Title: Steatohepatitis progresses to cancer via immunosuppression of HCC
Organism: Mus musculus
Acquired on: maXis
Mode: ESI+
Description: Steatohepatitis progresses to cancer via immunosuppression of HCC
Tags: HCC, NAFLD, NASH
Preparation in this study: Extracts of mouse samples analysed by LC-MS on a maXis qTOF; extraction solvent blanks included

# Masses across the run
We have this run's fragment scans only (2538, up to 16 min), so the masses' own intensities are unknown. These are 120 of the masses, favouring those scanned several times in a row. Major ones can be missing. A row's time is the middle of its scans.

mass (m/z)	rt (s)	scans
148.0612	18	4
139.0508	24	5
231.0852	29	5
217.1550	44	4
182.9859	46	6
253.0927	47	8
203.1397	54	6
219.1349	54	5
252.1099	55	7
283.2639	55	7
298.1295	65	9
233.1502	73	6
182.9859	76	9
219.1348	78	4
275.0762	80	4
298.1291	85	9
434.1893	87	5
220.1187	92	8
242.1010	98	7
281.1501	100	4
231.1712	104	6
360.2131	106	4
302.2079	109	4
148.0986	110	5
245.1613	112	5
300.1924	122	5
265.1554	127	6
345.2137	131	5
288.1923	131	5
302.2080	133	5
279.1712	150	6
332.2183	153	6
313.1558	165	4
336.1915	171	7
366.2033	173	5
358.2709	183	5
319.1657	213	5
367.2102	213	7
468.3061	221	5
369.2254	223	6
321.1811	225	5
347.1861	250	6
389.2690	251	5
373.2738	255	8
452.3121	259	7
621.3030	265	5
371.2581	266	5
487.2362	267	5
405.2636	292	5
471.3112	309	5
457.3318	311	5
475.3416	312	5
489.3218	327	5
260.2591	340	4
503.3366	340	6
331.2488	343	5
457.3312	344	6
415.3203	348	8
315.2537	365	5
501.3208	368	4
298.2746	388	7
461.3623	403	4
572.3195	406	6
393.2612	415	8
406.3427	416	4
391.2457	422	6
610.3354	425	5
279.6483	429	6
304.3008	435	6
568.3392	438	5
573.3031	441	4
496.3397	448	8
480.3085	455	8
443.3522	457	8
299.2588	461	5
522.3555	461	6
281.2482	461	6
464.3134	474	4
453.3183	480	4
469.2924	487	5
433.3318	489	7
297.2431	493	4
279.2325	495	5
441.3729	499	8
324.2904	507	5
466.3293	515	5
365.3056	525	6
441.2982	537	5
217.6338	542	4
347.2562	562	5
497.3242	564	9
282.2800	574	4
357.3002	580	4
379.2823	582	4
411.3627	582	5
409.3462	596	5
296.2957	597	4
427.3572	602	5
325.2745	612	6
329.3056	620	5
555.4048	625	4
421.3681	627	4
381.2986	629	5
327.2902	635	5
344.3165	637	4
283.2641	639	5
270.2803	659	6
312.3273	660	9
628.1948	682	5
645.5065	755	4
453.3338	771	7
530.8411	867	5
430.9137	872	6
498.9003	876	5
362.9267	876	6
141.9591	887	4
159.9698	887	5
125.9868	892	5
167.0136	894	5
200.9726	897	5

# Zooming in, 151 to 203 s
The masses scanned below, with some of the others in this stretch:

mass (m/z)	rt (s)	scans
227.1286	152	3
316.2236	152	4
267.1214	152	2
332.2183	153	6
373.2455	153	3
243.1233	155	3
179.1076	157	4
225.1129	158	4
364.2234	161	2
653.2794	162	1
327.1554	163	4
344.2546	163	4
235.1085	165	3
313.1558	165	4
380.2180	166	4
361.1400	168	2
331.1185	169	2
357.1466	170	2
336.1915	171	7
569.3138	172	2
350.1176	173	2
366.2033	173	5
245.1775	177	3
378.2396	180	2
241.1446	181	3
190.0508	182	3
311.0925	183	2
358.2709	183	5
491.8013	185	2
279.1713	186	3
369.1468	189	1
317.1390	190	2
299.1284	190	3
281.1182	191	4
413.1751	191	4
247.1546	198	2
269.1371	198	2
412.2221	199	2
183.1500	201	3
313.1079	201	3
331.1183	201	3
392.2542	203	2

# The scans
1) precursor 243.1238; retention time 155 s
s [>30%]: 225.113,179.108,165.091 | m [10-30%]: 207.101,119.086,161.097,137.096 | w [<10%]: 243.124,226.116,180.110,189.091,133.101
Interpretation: Ion C12H19O5+, likely [M+H]+ of C12H18O5; structure open.
Structure candidates for C12H18O5 [M+H]+, most likely first: O=C(O)CCC12CCCCC1(O)OC(=O)CC2: 0.10; O=C(O)CCC1(CCC(=O)O)CCCCC1=O: 0.09; O=C(O)CCCCC1C(=O)CCC1CC(=O)O (in silico): 0.07; CC1CCC(CC(=O)O)C(CCC(=O)O)C1=O: 0.05; 3-[3-(2-carboxyethyl)-2-oxocyclohexyl]propanoic acid, O=C(O)CCC1CCCC(CCC(=O)O)C1=O: 0.04; other: 0.65
Fragment ions: 119.086 C9H11+; 133.101 C10H13+; 137.096 C9H13O+; 161.097 C11H13O+; 165.091 C10H13O2+; 179.108 C11H15O2+; 189.091 C12H13O2+; 207.101 C12H15O3+; 225.113 C12H17O4+; 243.124 precursor

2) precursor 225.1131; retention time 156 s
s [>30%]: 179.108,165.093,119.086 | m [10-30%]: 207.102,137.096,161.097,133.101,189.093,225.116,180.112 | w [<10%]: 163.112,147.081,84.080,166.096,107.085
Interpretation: Elutes with scan 1, and the two masses fit one molecule, C12H18O5, as [M+H]+ there and [M+H-H2O]+ here. The ion is then C12H17O4+.
Fragment ions: 107.085 C8H11+; 119.086 C9H11+; 133.101 C10H13+; 137.096 C9H13O+; 147.081 C10H11O+; 161.097 C11H13O+; 163.112 C11H15O+; 179.108 C11H15O2+; 189.093 C12H13O2+; 207.102 C12H15O3+

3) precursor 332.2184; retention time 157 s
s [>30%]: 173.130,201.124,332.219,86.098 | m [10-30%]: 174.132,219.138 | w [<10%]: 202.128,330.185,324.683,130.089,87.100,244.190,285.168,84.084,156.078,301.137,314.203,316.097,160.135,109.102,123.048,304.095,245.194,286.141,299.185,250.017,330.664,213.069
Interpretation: Ion C15H30N3O5+, likely [M+H]+ of C15H29N3O5; structure open. Class: Carboxylic acids and derivatives.
Structure candidates for C15H29N3O5 [M+H]+, most likely first: Ser-Leu-Leu, CC(C)CC(NC(=O)C(CC(C)C)NC(=O)C(N)CO)C(=O)O: 0.23; Ser-Leu-Ile, CCC(C)C(NC(=O)C(CC(C)C)NC(=O)C(N)CO)C(=O)O: 0.09; Ser-Ile-Leu, CCC(C)C(NC(=O)C(N)CO)C(=O)NC(CC(C)C)C(=O)O: 0.07; Ser-Ile-Ile, CCC(C)C(NC(=O)C(NC(=O)C(N)CO)C(C)CC)C(=O)O: 0.05; other: 0.56
Fragment ions: 86.098 C5H12N+; 109.102 C8H13+; 156.078 C6H10N3O2+; 160.135 C8H18NO2+; 173.130 C8H17N2O2+; 201.124 C9H17N2O3+; 219.138 C14H19O2+; 244.190 C13H26NO3+; 332.219 precursor

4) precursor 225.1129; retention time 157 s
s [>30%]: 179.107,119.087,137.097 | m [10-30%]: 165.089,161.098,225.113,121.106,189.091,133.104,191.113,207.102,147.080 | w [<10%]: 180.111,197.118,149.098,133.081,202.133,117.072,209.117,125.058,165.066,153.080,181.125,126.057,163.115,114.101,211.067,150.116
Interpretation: Comes out with scan 1, and the two masses fit one molecule, C12H18O5, as [M+H]+ there and [M+H-H2O]+ here. So this ion is probably C12H17O4+.
Fragment ions: 117.072 C9H9+; 119.087 C9H11+; 125.058 C7H9O2+; 137.097 C9H13O+; 147.080 C10H11O+; 149.098 C10H13O+; 161.098 C11H13O+; 179.107 C11H15O2+; 189.091 C12H13O2+; 197.118 C11H17O3+; 207.102 C12H15O3+; 225.113 precursor

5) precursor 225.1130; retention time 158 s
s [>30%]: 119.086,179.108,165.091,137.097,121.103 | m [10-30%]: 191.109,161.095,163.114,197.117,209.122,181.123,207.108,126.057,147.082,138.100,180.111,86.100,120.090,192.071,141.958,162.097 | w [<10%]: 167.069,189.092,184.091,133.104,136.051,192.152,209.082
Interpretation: Elutes with scan 1, and the two masses fit one molecule, C12H18O5, as [M+H]+ there and [M+H-H2O]+ here. That would make the ion C12H17O4+.
Fragment ions: 119.086 C9H11+; 137.097 C9H13O+; 147.082 C10H11O+; 161.095 C11H13O+; 165.091 C10H13O2+; 167.069 C9H11O3+; 179.108 C11H15O2+; 181.123 C11H17O2+; 189.092 C12H13O2+; 197.117 C11H17O3+; 209.082 C11H13O4+

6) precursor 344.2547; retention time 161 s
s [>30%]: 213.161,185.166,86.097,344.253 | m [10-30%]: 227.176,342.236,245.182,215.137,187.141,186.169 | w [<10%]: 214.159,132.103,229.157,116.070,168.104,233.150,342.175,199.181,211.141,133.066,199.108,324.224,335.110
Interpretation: Ion C17H34N3O4+, likely [M+H]+ of C17H33N3O4; structure open.
Fragment ions: 86.097 C5H12N+; 116.070 C5H10NO2+; 132.103 C6H14NO2+; 133.066 C9H9O+; 185.166 C10H21N2O+; 199.108 C9H15N2O3+; 199.181 C11H23N2O+; 213.161 C11H21N2O2+; 214.159 C15H20N+; 227.176 C12H23N2O2+; 229.157 C11H21N2O3+; 233.150 C10H21N2O4+; 344.253 precursor

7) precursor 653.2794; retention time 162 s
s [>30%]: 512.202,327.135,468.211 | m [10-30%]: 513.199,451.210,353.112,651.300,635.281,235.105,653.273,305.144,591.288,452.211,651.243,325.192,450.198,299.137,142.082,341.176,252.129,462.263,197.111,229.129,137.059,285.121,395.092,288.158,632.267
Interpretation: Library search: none. No formula scored well. Precursor loses C8H13NO5 to 450.198.

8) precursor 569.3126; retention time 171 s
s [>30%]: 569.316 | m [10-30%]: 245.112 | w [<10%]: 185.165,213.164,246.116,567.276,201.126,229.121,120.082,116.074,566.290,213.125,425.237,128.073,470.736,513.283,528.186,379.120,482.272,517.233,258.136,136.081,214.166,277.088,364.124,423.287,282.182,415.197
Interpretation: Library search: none. No formula scored well. Low-mass fragments fit 120.082 C8H10N+. Possible markers: 120.082 (phenylalanine immonium).

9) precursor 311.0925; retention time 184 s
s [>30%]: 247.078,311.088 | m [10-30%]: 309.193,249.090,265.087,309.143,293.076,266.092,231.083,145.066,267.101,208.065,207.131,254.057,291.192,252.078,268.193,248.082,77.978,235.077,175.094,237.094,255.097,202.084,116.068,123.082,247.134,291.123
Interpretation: Ion formula C18H15O5+; adduct and structure open.
Fragment ions: 145.066 C10H9O+; 231.083 C17H11O+; 235.077 C16H11O2+; 247.078 C17H11O2+; 249.090 C17H13O2+; 265.087 C17H13O3+; 267.101 C17H15O3+

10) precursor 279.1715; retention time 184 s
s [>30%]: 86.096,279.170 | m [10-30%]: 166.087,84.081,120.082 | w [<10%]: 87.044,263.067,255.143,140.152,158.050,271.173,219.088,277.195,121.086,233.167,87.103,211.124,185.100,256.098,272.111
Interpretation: Ion formula C15H23N2O3+; adduct and structure open.
Fragment ions: 84.081 C5H10N+; 86.096 C5H12N+; 87.044 C4H7O2+; 120.082 C8H10N+; 166.087 C9H12NO2+; 211.124 C14H15N2+; 233.167 C14H21N2O+; 279.170 precursor

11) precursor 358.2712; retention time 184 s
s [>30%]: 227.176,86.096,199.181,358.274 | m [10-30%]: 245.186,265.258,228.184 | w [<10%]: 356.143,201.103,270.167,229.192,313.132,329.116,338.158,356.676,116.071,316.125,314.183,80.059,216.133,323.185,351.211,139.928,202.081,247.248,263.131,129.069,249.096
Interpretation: Ion C18H36N3O4+, likely [M+H]+ of C18H35N3O4; structure open.
Structure candidates for C18H35N3O4 [M+H]+, most likely first: Leu-leu-leu, CC(C)CC(N)C(=O)NC(CC(C)C)C(=O)NC(CC(C)C)C(=O)O: 0.14; Ile-Ile-Ile, CCC(C)C(N)C(=O)NC(C(=O)NC(C(=O)O)C(C)CC)C(C)CC: 0.04; Ile-Leu-Leu, CCC(C)C(N)C(=O)NC(CC(C)C)C(=O)NC(CC(C)C)C(=O)O: 0.03; Leu-Ile-Leu, CCC(C)C(NC(=O)C(N)CC(C)C)C(=O)NC(CC(C)C)C(=O)O: 0.03; other: 0.76
Fragment ions: 86.096 C5H12N+; 116.071 C5H10NO2+; 129.069 C10H9+; 199.181 C11H23N2O+; 202.081 C7H12N3O4+; 216.133 C9H18N3O3+; 227.176 C12H23N2O2+; 229.192 C12H25N2O2+; 245.186 C12H25N2O3+; 358.274 precursor

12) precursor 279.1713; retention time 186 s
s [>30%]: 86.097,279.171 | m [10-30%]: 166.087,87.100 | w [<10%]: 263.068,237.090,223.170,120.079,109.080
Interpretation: Ion C15H23N2O3+, likely [M+H]+ of C15H22N2O3; structure open. Class: Carboxylic acids and derivatives.
Structure candidates for C15H22N2O3 [M+H]+, most likely first: H-Leu-Phe-OH, CC(C)CC(N)C(=O)NC(Cc1ccccc1)C(=O)O: 0.08; H-Ile-Phe, CCC(C)C(N)C(=O)NC(Cc1ccccc1)C(=O)O: 0.05; other: 0.87
Fragment ions: 86.097 C5H12N+; 166.087 C9H12NO2+; 223.170 C14H23O2+; 279.171 precursor

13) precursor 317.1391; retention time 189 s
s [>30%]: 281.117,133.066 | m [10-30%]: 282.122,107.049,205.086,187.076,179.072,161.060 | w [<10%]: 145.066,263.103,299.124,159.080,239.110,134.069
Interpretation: Ion C18H21O5+, likely [M+H]+ of C18H20O5; structure open.
Fragment ions: 107.049 C7H7O+; 133.066 C9H9O+; 145.066 C10H9O+; 159.080 C11H11O+; 161.060 C10H9O2+; 179.072 C10H11O3+; 187.076 C12H11O2+; 205.086 C12H13O3+; 239.110 C16H15O2+; 281.117 C18H17O3+

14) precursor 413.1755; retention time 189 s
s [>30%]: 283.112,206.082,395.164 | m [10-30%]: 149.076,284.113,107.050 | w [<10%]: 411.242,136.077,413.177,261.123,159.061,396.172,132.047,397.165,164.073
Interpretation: Ion C19H29N2O6S+, likely [M+H]+ of C19H28N2O6S; structure open.
Structure candidates for C19H28N2O6S [M+H]+, most likely first: CC(C)(CO)C(O)C(=O)NCCC(=O)NCCSC(=O)Cc1ccc(O)cc1 (in silico): 0.19; other: 0.81
Fragment ions: 107.050 C7H7O+; 132.047 C5H10NOS+; 136.077 C8H10NO+; 149.076 C5H13N2OS+; 164.073 C9H10NO2+; 206.082 C11H12NO3+; 261.123 C14H17N2O3+; 283.112 C13H19N2O3S+; 395.164 C19H27N2O5S+; 413.177 precursor

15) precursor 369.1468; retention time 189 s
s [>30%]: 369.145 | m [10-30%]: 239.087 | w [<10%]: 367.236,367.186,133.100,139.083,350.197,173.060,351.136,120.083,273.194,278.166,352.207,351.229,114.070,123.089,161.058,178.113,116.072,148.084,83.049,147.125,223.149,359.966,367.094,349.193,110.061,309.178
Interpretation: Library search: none. No formula scored well. Precursor loses H2O to 351.136. Low-mass fragments fit 147.125 C5H15N4O+, 116.072 C5H10NO2+.

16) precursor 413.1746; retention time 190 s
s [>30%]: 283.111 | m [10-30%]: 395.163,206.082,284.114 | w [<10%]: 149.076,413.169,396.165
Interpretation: Ion C19H29N2O6S+, likely [M+H]+ of C19H28N2O6S; structure open.
Structure candidates for C19H28N2O6S [M+H]+, most likely first: CC(C)(CO)C(O)C(=O)NCCC(=O)NCCSC(=O)Cc1ccc(O)cc1 (in silico): 0.19; other: 0.81
Fragment ions: 149.076 C5H13N2OS+; 206.082 C11H12NO3+; 395.163 C19H27N2O5S+

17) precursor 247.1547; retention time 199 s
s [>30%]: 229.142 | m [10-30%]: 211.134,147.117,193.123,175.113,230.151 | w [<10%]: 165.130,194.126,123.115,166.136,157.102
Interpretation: Ion C12H23O5+, likely [M+H]+ of C12H22O5; structure open.
Fragment ions: 147.117 C11H15+; 157.102 C12H13+; 175.113 C12H15O+; 193.123 C12H17O2+; 211.134 C12H19O3+; 229.142 C12H21O4+

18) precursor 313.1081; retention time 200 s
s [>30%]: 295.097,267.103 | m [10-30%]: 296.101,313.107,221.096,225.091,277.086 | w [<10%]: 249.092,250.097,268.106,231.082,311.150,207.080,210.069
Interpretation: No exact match. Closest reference: Hydrangenol, O=C1OC(c2ccc(O)cc2)Cc2cccc(O)c21 ([M+H]+ 257.0808), shifted by +56.0262 (+C3H4O). Likely C18H16O5, observed as [M+H]+. The link is tentative.
Fragment ions: 221.096 C16H13O+; 225.091 C15H13O2+; 249.092 C17H13O2+; 267.103 C17H15O3+; 277.086 C18H13O3+; 295.097 C18H15O4+; 313.107 precursor

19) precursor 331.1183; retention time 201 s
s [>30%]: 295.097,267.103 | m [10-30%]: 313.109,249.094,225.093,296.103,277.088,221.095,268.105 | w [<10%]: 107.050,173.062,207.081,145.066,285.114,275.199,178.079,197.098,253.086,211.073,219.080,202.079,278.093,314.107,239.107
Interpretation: Ion formula C18H19O6+; adduct and structure open.
Fragment ions: 107.050 C7H7O+; 145.066 C10H9O+; 197.098 C14H13O+; 207.081 C15H11O+; 219.080 C16H11O+; 221.095 C16H13O+; 225.093 C15H13O2+; 239.107 C16H15O2+; 249.094 C17H13O2+; 253.086 C16H13O3+; 267.103 C17H15O3+; 277.088 C18H13O3+; 285.114 C17H17O4+; 295.097 C18H15O4+; 313.109 C18H17O5+

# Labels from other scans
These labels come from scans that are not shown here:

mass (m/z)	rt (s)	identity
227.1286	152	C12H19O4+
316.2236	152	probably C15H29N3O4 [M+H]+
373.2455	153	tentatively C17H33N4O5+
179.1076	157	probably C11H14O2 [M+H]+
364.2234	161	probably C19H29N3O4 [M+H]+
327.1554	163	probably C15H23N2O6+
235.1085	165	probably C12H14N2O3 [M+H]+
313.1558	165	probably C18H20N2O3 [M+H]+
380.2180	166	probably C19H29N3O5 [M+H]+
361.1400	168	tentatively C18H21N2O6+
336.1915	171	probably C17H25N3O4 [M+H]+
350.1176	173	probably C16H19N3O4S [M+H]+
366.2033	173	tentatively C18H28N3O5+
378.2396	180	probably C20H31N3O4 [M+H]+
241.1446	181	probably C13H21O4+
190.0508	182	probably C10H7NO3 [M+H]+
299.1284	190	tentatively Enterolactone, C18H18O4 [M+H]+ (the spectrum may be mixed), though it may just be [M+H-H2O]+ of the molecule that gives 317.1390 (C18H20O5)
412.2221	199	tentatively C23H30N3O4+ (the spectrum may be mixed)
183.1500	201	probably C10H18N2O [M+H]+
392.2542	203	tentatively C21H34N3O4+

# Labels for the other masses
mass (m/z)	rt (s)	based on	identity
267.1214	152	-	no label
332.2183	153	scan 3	probably C15H29N3O5 [M+H]+
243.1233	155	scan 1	probably C12H18O5 [M+H]+
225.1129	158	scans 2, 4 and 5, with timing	probably [M+H-H2O]+ of the molecule that gives 243.1233 (C12H18O5)
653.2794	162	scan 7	no label
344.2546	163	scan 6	probably C17H33N3O4 [M+H]+
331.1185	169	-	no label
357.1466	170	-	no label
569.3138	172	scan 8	no label
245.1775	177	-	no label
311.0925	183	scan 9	C18H15O5+
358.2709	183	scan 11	probably C18H35N3O4 [M+H]+
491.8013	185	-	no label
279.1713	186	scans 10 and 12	probably C15H22N2O3 [M+H]+
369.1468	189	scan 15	no label
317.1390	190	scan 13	probably C18H20O5 [M+H]+
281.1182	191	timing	probably [M+H-2H2O]+ of the molecule that gives 317.1390 (C18H20O5)
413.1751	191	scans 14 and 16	probably C19H28N2O6S [M+H]+
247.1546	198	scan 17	probably C12H22O5 [M+H]+
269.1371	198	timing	probably [M+Na]+ of the molecule that gives 247.1546 (C12H22O5)
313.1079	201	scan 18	probably C18H16O5 [M+H]+
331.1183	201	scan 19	C18H19O6+

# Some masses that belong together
- At 155 s, 2 masses probably come from one molecule, C12H18O5: 243.1233 [M+H]+ and 225.1129 [M+H-H2O]+.
- At 190 s, 2 masses probably come from one molecule, C18H20O5: 317.1390 [M+H]+ and 281.1182 [M+H-2H2O]+.
- At 198 s, 2 masses probably come from one molecule, C12H22O5: 247.1546 [M+H]+ and 269.1371 [M+Na]+.